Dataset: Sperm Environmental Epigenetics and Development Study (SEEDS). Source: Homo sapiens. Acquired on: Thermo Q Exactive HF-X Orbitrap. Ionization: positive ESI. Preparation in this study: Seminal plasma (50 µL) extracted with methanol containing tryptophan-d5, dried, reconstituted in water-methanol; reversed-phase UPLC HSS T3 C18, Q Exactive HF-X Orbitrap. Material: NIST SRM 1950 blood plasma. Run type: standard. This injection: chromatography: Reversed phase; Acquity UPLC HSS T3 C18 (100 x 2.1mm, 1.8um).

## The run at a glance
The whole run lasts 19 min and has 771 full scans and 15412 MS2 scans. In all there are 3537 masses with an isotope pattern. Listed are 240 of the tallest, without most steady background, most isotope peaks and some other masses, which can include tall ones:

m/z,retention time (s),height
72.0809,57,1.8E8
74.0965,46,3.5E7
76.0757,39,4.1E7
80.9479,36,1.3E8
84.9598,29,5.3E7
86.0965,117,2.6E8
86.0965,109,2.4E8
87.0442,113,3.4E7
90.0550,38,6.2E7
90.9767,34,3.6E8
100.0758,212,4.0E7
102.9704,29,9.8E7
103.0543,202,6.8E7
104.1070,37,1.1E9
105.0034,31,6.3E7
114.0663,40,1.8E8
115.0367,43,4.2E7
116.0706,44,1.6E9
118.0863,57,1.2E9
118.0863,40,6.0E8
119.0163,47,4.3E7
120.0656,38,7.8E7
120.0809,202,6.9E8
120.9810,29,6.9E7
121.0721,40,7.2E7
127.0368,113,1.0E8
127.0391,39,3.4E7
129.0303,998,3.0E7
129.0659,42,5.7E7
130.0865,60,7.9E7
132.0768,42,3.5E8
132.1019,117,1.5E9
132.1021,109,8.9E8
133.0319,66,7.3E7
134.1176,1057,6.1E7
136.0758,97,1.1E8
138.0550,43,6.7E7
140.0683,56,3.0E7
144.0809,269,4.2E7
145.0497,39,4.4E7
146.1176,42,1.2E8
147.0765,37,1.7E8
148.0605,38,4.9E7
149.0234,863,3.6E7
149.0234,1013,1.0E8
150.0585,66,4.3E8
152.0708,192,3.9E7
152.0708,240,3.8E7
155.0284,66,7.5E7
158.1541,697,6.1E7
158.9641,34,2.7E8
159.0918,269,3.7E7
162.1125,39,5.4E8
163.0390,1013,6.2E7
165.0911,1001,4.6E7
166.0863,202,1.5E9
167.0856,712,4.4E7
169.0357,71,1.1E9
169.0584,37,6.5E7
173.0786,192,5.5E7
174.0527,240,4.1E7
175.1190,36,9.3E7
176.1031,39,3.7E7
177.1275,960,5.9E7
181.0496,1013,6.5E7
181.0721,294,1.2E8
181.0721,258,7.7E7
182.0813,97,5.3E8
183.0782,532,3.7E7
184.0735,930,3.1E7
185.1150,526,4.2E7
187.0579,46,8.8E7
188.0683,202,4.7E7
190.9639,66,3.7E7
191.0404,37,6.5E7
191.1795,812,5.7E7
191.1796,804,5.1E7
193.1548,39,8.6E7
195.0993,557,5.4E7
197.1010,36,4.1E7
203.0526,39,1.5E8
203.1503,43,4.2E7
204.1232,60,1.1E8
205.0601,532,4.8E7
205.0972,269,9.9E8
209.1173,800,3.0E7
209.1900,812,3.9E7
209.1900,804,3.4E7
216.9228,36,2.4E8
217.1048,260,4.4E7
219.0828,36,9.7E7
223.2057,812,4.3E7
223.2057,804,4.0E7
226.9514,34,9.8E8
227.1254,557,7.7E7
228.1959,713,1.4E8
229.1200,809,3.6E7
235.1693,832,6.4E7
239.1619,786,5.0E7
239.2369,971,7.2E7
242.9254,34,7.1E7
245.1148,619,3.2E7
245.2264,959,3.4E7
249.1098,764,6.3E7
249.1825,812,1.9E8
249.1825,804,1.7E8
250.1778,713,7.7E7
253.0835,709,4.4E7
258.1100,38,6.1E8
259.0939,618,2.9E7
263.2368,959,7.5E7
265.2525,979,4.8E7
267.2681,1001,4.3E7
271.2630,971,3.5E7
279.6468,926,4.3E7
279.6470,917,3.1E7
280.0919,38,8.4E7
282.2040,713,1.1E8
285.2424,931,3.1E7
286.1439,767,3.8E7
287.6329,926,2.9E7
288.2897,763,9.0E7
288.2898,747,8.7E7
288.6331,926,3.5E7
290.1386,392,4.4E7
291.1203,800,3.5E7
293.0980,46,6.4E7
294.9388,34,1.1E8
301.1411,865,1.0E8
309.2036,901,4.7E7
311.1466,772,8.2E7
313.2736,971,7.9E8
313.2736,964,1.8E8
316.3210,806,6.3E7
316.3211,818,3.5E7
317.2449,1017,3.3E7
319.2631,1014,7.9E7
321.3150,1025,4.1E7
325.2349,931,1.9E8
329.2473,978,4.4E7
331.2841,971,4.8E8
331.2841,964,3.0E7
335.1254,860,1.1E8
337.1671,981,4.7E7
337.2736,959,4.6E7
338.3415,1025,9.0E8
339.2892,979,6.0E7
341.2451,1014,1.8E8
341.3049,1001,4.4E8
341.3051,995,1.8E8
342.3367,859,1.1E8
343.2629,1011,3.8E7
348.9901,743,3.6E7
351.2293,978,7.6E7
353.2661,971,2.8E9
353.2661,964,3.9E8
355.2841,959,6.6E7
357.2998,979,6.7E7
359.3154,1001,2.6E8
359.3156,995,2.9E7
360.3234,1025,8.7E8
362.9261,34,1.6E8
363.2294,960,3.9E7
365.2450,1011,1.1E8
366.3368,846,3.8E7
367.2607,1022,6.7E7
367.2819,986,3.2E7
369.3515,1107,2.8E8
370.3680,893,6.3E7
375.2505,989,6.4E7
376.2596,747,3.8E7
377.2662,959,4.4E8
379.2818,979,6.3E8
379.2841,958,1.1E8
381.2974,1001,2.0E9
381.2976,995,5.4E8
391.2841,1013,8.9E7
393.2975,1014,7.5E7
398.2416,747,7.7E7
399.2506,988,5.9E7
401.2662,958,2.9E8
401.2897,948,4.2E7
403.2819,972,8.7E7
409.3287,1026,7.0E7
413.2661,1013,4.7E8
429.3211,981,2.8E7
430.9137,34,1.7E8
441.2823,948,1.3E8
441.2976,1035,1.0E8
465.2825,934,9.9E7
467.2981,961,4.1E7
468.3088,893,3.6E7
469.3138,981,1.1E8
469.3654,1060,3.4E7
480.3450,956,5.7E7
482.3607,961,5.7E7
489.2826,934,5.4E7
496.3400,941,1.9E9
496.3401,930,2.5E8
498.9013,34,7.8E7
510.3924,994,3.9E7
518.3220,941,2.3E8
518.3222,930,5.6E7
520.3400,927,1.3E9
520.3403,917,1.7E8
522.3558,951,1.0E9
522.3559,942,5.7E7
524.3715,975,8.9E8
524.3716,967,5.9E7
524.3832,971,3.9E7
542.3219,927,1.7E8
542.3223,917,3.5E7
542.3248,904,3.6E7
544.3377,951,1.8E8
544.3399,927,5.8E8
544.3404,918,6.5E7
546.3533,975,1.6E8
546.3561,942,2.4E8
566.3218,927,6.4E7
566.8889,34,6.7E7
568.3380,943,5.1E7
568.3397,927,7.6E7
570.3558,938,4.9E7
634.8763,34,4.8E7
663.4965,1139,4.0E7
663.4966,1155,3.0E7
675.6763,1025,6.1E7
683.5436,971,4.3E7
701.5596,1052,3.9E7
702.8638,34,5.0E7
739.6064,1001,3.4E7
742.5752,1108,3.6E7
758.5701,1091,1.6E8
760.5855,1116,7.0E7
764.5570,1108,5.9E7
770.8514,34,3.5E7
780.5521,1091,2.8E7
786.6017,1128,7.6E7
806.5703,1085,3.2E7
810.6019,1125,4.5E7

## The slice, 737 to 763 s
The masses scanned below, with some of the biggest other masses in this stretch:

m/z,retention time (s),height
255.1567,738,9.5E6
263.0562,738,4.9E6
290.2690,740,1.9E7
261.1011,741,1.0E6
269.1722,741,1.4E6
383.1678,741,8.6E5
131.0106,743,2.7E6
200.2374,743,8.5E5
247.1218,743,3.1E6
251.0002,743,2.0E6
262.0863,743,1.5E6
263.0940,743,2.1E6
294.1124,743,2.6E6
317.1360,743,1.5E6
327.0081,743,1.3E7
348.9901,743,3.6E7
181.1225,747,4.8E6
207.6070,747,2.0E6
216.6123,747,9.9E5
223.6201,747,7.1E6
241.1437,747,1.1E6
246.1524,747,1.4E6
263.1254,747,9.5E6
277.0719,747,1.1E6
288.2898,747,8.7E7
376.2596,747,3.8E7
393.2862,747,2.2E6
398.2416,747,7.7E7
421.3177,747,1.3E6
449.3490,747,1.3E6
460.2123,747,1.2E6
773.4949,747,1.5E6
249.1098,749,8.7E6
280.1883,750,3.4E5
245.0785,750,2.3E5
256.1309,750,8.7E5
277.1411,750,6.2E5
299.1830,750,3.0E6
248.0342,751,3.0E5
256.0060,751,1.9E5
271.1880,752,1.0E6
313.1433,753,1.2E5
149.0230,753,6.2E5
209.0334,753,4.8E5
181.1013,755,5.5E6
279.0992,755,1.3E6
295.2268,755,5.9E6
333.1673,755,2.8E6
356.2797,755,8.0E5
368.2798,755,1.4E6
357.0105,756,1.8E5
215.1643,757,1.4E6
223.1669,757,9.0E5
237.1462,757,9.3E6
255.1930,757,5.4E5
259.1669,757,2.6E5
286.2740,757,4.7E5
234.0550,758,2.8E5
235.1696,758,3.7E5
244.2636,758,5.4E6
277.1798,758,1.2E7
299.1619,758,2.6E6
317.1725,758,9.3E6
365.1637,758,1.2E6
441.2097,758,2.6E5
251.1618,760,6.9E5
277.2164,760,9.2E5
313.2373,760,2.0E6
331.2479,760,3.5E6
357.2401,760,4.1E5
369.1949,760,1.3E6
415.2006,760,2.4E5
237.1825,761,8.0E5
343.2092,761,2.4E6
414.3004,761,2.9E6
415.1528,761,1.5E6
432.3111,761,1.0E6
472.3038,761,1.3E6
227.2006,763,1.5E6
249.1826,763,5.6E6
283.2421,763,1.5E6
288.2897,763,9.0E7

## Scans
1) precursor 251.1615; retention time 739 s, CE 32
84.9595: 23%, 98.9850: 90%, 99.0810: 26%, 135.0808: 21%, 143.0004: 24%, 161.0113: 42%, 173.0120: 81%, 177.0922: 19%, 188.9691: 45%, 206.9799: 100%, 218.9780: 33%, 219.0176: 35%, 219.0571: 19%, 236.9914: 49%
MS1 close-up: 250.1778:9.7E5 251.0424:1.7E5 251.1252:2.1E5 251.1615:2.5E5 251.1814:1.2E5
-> Ion formula C13H24NaO3+; adduct and structure open. This ion alone may not settle the call. The spectrum may be mixed.

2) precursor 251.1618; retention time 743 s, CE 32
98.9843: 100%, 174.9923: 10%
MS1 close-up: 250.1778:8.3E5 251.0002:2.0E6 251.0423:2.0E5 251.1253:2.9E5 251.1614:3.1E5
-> Ion formula C13H24NaO3+; adduct and structure open. This ion alone may not settle the call. The spectrum may be mixed.

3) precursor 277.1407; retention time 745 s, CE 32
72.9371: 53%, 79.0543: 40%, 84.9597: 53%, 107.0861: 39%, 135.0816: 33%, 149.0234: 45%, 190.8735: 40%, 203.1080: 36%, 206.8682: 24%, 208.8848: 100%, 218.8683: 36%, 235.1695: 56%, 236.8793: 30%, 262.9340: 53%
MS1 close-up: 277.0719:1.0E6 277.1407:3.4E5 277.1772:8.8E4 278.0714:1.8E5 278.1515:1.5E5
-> Tentative composition C14H22NaO4+. A better scan would help confirm this. The spectrum may be mixed.

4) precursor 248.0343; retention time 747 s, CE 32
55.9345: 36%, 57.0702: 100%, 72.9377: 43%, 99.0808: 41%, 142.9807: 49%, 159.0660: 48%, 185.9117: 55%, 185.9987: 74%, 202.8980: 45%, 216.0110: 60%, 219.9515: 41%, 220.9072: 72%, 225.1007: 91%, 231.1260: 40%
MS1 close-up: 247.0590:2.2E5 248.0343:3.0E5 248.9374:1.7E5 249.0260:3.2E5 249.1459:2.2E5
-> Likely inorganic or metal-containing ion. A better scan would help confirm this. Estimated probability 0.78.

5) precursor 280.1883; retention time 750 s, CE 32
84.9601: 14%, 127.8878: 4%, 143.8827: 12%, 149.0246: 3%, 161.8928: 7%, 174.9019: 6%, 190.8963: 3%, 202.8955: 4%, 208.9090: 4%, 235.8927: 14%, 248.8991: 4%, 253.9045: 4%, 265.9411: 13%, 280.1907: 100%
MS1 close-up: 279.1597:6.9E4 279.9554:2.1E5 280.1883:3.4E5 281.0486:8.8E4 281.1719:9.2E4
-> Likely inorganic or metal-containing ion. Estimated probability 0.80.

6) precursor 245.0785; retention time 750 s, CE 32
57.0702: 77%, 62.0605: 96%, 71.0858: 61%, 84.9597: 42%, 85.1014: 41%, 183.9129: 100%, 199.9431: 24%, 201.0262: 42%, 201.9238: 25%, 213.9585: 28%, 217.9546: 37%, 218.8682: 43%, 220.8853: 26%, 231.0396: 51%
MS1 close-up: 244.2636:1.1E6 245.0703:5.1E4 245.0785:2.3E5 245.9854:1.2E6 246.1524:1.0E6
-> Fragments with one fitting formula: 85.1014 C6H13+, 71.0858 C5H11+, 62.0605 C2H8NO+, 57.0702 C4H9+. The spectrum may be mixed.

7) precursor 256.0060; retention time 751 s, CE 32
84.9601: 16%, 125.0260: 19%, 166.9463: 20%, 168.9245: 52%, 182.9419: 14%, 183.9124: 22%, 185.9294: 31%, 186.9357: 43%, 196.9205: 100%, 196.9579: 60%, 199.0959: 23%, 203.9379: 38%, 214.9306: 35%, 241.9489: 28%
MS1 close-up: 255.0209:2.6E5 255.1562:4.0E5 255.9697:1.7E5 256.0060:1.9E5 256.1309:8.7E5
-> Likely inorganic or metal-containing ion. Estimated probability 0.80. The spectrum may be mixed.

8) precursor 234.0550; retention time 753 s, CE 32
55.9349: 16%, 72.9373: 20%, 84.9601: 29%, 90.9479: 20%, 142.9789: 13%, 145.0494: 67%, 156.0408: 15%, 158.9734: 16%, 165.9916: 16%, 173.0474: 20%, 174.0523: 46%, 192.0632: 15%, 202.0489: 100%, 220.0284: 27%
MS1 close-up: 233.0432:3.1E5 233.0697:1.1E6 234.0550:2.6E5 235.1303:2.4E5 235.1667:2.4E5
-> Mass differences fit C5H8 to 165.9916.

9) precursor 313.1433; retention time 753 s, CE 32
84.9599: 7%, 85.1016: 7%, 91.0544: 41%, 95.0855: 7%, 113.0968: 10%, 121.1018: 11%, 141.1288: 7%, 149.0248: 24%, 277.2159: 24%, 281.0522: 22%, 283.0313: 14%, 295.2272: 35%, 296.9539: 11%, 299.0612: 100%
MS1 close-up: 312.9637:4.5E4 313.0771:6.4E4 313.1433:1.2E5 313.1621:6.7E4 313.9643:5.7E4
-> Fragments with one fitting formula: 121.1018 C9H13+, 113.0968 C7H13O+, 95.0855 C7H11+, 91.0544 C7H7+, 85.1016 C6H13+. The spectrum may be mixed.

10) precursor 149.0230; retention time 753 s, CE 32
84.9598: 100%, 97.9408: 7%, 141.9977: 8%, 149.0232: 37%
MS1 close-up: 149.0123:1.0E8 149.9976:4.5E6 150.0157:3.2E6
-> Tentative composition C8H5O3+. May be an in-source fragment. Some main peaks are unassigned, so the spectrum may be mixed. The spectrum may be mixed.

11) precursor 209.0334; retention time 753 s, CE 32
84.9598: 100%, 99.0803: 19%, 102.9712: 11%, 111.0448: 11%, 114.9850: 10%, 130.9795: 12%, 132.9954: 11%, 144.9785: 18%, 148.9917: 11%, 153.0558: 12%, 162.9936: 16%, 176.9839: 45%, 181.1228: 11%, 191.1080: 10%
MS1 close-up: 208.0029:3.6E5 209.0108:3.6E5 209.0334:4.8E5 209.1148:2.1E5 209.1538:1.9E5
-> Likely inorganic or metal-containing ion. Estimated probability 0.80. The spectrum may be mixed.

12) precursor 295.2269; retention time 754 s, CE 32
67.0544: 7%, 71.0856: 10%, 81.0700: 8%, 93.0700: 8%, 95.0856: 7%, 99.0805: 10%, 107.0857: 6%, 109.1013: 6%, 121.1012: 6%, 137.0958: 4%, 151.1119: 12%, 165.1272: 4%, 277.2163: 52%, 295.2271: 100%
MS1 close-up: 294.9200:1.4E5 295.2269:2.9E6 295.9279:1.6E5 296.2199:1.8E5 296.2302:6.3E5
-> Ion formula C18H31O3+; adduct and structure open. Estimated probability 1.00. Likely class: Fatty Acyls.
Peaks:
  295.2271 C18H31O3+ precursor
  277.2163 C18H29O2+ (H2O lost)
  165.1272 C11H17O+
  151.1119 C10H15O+
  137.0958 C9H13O+
  121.1012 C9H13+
  109.1013 C8H13+
  107.0857 C8H11+
  99.0805 C6H11O+
  95.0856 C7H11+
  93.0700 C7H9+
  81.0700 C6H9+
  71.0856 C5H11+
  67.0544 C5H7+

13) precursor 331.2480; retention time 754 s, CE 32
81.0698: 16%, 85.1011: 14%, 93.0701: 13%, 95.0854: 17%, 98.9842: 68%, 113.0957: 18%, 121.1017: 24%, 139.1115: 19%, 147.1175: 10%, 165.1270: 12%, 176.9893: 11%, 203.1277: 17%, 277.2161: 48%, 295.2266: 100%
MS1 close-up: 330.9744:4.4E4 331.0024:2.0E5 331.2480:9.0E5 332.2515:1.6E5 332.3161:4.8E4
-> C18H35O5+; most likely C18H34O5 as [M+H]+. No structure assigned. Estimated probability 0.94.
Peaks:
  295.2266 C18H31O3+ (2 H2O lost)
  277.2161 C18H29O2+ (3 H2O lost)
  203.1277 C10H19O4+
  165.1270 C11H17O+
  147.1175 C11H15+
  139.1115 C9H15O+
  121.1017 C9H13+
  113.0957 C7H13O+
  95.0854 C7H11+
  93.0701 C7H9+
  85.1011 C6H13+
  81.0698 C6H9+

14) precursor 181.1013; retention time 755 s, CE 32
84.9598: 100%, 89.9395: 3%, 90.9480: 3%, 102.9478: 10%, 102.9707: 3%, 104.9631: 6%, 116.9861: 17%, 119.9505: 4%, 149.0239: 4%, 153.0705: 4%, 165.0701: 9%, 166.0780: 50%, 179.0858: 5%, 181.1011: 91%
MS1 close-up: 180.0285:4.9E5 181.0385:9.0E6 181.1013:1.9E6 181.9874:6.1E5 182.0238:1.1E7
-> Tentative composition C14H13+. May be an in-source fragment. The spectrum may be mixed.

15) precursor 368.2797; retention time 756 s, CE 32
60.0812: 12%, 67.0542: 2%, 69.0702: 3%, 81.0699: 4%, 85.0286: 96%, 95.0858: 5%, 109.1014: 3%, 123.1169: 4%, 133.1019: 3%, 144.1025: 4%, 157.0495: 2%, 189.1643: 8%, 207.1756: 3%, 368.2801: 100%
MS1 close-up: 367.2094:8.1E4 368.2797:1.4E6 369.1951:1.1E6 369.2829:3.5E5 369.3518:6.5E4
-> Level 3: CAR 14:2 | C21H37NO4 | [M+H]+.
Peaks:
  368.2801 C21H38NO4+ precursor
  189.1643 C14H21+
  144.1025 C7H14NO2+
  95.0858 C7H11+
  85.0286 C4H5O2+
  60.0812 C3H10N+

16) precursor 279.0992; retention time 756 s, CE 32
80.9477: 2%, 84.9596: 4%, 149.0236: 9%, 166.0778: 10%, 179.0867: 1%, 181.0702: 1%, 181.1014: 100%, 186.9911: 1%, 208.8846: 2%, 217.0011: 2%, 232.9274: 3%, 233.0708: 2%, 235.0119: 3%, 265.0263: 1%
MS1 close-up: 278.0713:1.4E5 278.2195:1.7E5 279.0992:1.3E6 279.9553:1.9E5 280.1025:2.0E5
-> Candidate ion formulas, none certain: C16H16NaO3+, score 0.16.

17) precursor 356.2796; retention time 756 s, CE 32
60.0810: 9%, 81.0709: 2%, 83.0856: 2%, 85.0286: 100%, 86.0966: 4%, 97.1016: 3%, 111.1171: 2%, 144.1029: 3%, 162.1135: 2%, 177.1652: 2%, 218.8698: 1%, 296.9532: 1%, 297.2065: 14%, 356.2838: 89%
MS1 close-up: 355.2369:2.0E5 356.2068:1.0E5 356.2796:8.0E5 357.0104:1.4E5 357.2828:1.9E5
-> Fragments are those of a acylcarnitine. Mass fits CAR 13:1, C20H37NO4, as [M+H]+.
Peaks:
  356.2838 C20H38NO4+ precursor
  297.2065 C17H29O4+ (C3H9N lost)
  85.0286 C4H5O2+
  60.0810 C3H10N+

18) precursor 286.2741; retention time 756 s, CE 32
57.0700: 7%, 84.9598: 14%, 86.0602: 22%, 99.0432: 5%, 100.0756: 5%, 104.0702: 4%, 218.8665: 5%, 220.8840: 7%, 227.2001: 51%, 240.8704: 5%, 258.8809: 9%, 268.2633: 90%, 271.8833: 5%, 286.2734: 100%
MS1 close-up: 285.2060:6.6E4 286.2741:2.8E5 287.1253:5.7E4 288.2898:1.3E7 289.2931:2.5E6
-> C17H36NO2+; most likely C17H35NO2 as [M+H]+. No structure assigned. Estimated probability 0.92.
Peaks:
  286.2734 C17H36NO2+ precursor
  268.2633 C17H34NO+ (H2O lost)
  227.2001 C14H27O2+ (C3H9N lost)
  104.0702 C4H10NO2+
  100.0756 C5H10NO+
  86.0602 C4H8NO+
  57.0700 C4H9+

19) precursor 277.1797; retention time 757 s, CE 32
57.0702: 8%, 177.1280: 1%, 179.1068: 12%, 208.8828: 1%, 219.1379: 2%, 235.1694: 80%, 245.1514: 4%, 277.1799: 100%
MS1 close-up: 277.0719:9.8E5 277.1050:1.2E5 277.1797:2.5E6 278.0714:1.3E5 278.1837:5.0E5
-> Ion formula C17H25O3+; adduct and structure open. Estimated probability 0.99.
Peaks:
  277.1799 C17H25O3+ precursor
  235.1694 C15H23O2+ (C2H2O lost)
  179.1068 C11H15O2+ (C6H10O lost)
  57.0702 C4H9+

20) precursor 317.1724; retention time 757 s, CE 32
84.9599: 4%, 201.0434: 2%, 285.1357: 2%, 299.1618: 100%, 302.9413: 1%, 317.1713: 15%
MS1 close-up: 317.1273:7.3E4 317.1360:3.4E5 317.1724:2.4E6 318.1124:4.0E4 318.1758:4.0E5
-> Tentative composition C17H26NaO4+. A better scan would help confirm this. Estimated probability 0.78.
Peaks:
  317.1713 C17H26NaO4+ precursor
  299.1618 C17H24NaO3+ (H2O lost)

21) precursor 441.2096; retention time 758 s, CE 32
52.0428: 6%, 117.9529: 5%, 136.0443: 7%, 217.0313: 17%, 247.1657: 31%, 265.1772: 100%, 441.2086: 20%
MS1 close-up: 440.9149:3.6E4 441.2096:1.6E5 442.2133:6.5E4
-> C20H34NaO9+; most likely C20H34O9 as [M+Na]+. No structure assigned. Estimated probability 0.95.
Peaks:
  441.2086 C20H34NaO9+ precursor
  265.1772 C14H26NaO3+
  217.0313 C6H10NaO7+

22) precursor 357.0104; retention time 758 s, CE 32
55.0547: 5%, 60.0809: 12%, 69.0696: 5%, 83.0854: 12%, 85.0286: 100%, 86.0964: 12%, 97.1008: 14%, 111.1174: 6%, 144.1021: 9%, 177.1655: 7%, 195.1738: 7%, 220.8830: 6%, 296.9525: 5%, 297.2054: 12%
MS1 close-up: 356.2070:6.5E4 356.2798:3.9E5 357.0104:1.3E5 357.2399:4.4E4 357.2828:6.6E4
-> Likely inorganic or metal-containing ion. A better scan would help confirm this. Estimated probability 0.78. The spectrum may be mixed.

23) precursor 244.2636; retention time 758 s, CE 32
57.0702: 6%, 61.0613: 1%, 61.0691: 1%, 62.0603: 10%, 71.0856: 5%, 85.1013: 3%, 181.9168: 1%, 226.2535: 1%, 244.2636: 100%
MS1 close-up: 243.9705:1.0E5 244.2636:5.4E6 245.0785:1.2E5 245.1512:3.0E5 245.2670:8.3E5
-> C15H34NO+; most likely C15H33NO as [M+H]+. No structure assigned. Estimated probability 0.99.
Chance of each structure for C15H33NO [M+H]+:
  2-(tridecan-2-ylamino)ethanol, CCCCCCCCCCCC(C)NCCO, p=0.16
  something else, p=0.84
Peaks:
  244.2636 C15H34NO+ precursor
  226.2535 C15H32N+ (H2O lost)
  85.1013 C6H13+
  71.0856 C5H11+
  62.0603 C2H8NO+
  57.0702 C4H9+

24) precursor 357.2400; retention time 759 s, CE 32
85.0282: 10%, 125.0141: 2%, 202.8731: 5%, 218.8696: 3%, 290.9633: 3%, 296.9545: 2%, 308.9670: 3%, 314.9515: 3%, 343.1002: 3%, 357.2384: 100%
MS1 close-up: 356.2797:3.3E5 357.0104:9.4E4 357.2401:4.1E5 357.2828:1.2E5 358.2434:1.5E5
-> Ion formula C21H34NaO3+; adduct and structure open. This ion alone may not settle the call.

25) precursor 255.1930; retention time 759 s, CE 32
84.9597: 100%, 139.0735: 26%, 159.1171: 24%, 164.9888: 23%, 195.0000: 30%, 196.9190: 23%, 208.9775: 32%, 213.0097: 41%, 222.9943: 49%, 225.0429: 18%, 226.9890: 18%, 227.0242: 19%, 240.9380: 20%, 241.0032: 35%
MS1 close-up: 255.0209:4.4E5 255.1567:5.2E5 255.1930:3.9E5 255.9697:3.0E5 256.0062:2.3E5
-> Unknown. The spectrum may be mixed.

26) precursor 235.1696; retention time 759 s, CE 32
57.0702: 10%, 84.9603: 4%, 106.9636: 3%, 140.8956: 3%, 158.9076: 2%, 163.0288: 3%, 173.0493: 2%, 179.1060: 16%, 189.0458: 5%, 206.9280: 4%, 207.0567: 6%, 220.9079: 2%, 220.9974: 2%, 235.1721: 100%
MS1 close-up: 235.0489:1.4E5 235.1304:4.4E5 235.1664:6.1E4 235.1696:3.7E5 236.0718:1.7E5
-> Mass differences fit C4H8 to 179.1060. Fragments with one fitting formula: 57.0702 C4H9+. The spectrum may be mixed.

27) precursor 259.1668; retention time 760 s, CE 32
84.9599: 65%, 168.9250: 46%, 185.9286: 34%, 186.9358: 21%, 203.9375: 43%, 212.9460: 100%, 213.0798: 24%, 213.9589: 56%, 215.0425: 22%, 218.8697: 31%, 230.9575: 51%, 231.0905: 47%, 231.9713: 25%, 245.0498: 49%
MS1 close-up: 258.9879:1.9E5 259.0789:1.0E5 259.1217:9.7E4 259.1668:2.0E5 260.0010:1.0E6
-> No confident match or formula. The spectrum may be mixed.

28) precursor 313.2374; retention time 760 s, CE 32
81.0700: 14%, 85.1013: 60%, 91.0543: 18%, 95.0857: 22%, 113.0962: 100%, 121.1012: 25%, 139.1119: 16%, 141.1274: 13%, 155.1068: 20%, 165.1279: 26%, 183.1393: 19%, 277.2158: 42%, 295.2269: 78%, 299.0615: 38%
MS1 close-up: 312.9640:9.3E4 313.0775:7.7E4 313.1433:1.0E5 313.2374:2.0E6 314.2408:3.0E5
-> Comes out with scan 13, and the two masses fit one molecule, C18H34O5, as [M+H]+ there and [M+H-H2O]+ here. So this ion is probably C18H33O4+.
Peaks:
  295.2269 C18H31O3+ (H2O lost)
  277.2158 C18H29O2+ (2 H2O lost)
  165.1279 C11H17O+
  155.1068 C9H15O2+
  141.1274 C9H17O+
  139.1119 C9H15O+
  121.1012 C9H13+
  113.0962 C7H13O+
  95.0857 C7H11+
  91.0543 C7H7+
  85.1013 C6H13+
  81.0700 C6H9+

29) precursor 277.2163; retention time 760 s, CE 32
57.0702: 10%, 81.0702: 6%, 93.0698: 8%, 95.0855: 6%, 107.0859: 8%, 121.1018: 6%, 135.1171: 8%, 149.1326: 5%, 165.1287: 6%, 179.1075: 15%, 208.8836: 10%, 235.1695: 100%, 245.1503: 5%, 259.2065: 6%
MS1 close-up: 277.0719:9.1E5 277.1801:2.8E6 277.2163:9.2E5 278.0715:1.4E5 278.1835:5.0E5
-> Ion formula C18H29O2+; adduct and structure open. Estimated probability 1.00.
Peaks:
  259.2065 C18H27O+ (H2O lost)
  235.1695 C15H23O2+ (C3H6 lost)
  179.1075 C11H15O2+ (C7H14 lost)
  149.1326 C11H17+
  135.1171 C10H15+
  121.1018 C9H13+
  107.0859 C8H11+
  95.0855 C7H11+
  93.0698 C7H9+
  81.0702 C6H9+
  57.0702 C4H9+

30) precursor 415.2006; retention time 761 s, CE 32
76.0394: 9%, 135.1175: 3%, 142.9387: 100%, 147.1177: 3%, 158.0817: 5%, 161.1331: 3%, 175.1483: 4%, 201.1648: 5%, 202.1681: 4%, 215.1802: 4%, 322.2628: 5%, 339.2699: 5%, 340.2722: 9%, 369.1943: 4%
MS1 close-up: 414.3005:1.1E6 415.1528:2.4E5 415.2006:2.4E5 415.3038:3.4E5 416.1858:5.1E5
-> Fragments with one fitting formula: 158.0817 C7H12NO3+, 76.0394 C2H6NO2+. The spectrum may be mixed.

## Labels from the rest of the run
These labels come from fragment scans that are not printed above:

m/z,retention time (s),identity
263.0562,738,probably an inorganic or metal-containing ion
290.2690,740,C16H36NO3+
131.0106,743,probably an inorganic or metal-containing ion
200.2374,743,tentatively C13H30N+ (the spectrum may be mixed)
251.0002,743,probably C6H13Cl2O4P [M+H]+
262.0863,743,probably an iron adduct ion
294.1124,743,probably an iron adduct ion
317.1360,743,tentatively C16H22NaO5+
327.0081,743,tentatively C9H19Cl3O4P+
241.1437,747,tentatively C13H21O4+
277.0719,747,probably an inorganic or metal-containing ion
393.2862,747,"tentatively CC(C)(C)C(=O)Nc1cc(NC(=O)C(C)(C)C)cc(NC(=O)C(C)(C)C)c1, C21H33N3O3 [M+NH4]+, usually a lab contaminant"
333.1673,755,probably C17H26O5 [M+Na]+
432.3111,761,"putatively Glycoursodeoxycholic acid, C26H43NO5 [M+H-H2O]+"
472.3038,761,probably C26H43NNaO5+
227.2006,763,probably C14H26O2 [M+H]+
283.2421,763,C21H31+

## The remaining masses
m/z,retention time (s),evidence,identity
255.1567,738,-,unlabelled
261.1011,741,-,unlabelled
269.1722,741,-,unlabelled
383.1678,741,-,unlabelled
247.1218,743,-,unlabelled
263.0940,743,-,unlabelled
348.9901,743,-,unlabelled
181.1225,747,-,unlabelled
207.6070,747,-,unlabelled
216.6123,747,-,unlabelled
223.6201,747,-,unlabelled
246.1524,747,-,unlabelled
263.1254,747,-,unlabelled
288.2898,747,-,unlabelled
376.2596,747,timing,"probably [M+H]+ of the molecule that gives 393.2862 (C21H33N3O3), usually a lab contaminant"
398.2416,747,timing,"probably [M+Na]+ of the molecule that gives 393.2862 (C21H33N3O3), usually a lab contaminant"
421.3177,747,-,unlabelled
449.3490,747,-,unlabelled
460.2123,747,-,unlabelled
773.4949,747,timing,"probably [2M+Na]+ of the molecule that gives 393.2862 (C21H33N3O3), usually a lab contaminant"
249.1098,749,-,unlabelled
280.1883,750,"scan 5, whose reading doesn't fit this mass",unlabelled
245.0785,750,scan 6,unlabelled
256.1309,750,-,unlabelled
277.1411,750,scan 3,tentatively C14H22NaO4+ (the spectrum may be mixed)
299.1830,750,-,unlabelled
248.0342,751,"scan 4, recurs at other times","probably an inorganic or metal-containing ion (perhaps background, or a peak's tail)"
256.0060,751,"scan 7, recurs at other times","probably an inorganic or metal-containing ion (perhaps background, or a peak's tail)"
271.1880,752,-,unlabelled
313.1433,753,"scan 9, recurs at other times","unlabelled (perhaps background, or a peak's tail)"
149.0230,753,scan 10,tentatively C8H5O3+ (the spectrum may be mixed)
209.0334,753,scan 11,probably an inorganic or metal-containing ion
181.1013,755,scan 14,tentatively C14H13+ (the spectrum may be mixed)
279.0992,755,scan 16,unlabelled
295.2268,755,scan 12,C18H31O3+
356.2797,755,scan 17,"CAR 13:1, C20H37NO4 [M+H]+"
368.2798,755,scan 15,"CAR 14:2, C21H37NO4 [M+H]+"
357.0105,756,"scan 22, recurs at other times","probably an inorganic or metal-containing ion (perhaps background, or a peak's tail)"
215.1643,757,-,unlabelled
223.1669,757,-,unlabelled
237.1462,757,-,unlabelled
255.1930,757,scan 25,unlabelled
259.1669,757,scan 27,unlabelled
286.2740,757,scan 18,probably C17H35NO2 [M+H]+
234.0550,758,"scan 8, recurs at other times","unlabelled (perhaps background, or a peak's tail)"
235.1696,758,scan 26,unlabelled
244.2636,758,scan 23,probably C15H33NO [M+H]+
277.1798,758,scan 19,C17H25O3+
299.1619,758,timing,probably an in-source fragment of the molecule that gives 317.1725 (tentatively C17H26NaO4+)
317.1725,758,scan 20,tentatively C17H26NaO4+
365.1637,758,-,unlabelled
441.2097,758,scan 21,probably C20H34O9 [M+Na]+
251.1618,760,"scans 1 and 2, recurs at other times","probably C13H24NaO3+ (the spectrum may be mixed) (perhaps background, or a peak's tail)"
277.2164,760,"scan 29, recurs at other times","C18H29O2+ (perhaps background, or a peak's tail)"
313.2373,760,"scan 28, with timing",probably [M+H-H2O]+ of the molecule that gives 331.2479 (C18H34O5)
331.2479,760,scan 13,probably C18H34O5 [M+H]+
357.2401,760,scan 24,probably C21H34NaO3+
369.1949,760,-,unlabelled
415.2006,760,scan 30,unlabelled
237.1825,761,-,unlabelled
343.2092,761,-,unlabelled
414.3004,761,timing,probably [M+H-2H2O]+ of the molecule that gives 432.3111 (putatively Glycoursodeoxycholic acid)
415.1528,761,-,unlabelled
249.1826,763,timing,probably [M+Na]+ of the molecule that gives 227.2006 (C14H26O2)
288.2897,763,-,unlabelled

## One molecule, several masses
- At 747 s, 4 masses probably come from one molecule, tentatively CC(C)(C)C(=O)Nc1cc(NC(=O)C(C)(C)C)cc(NC(=O)C(C)(C)C)c1 (C21H33N3O3), usually a lab contaminant: 393.2862 [M+NH4]+, 376.2596 [M+H]+, 398.2416 [M+Na]+ and 773.4949 [2M+Na]+.
- At 760 s, 2 masses probably come from one molecule, C18H34O5: 331.2479 [M+H]+ and 313.2373 [M+H-H2O]+.
- At 761 s, 2 masses probably come from one molecule, putatively Glycoursodeoxycholic acid (C26H43NO5): 432.3111 [M+H-H2O]+ and 414.3004 [M+H-2H2O]+.
- At 763 s, 2 masses probably come from one molecule, C14H26O2: 227.2006 [M+H]+ and 249.1826 [M+Na]+.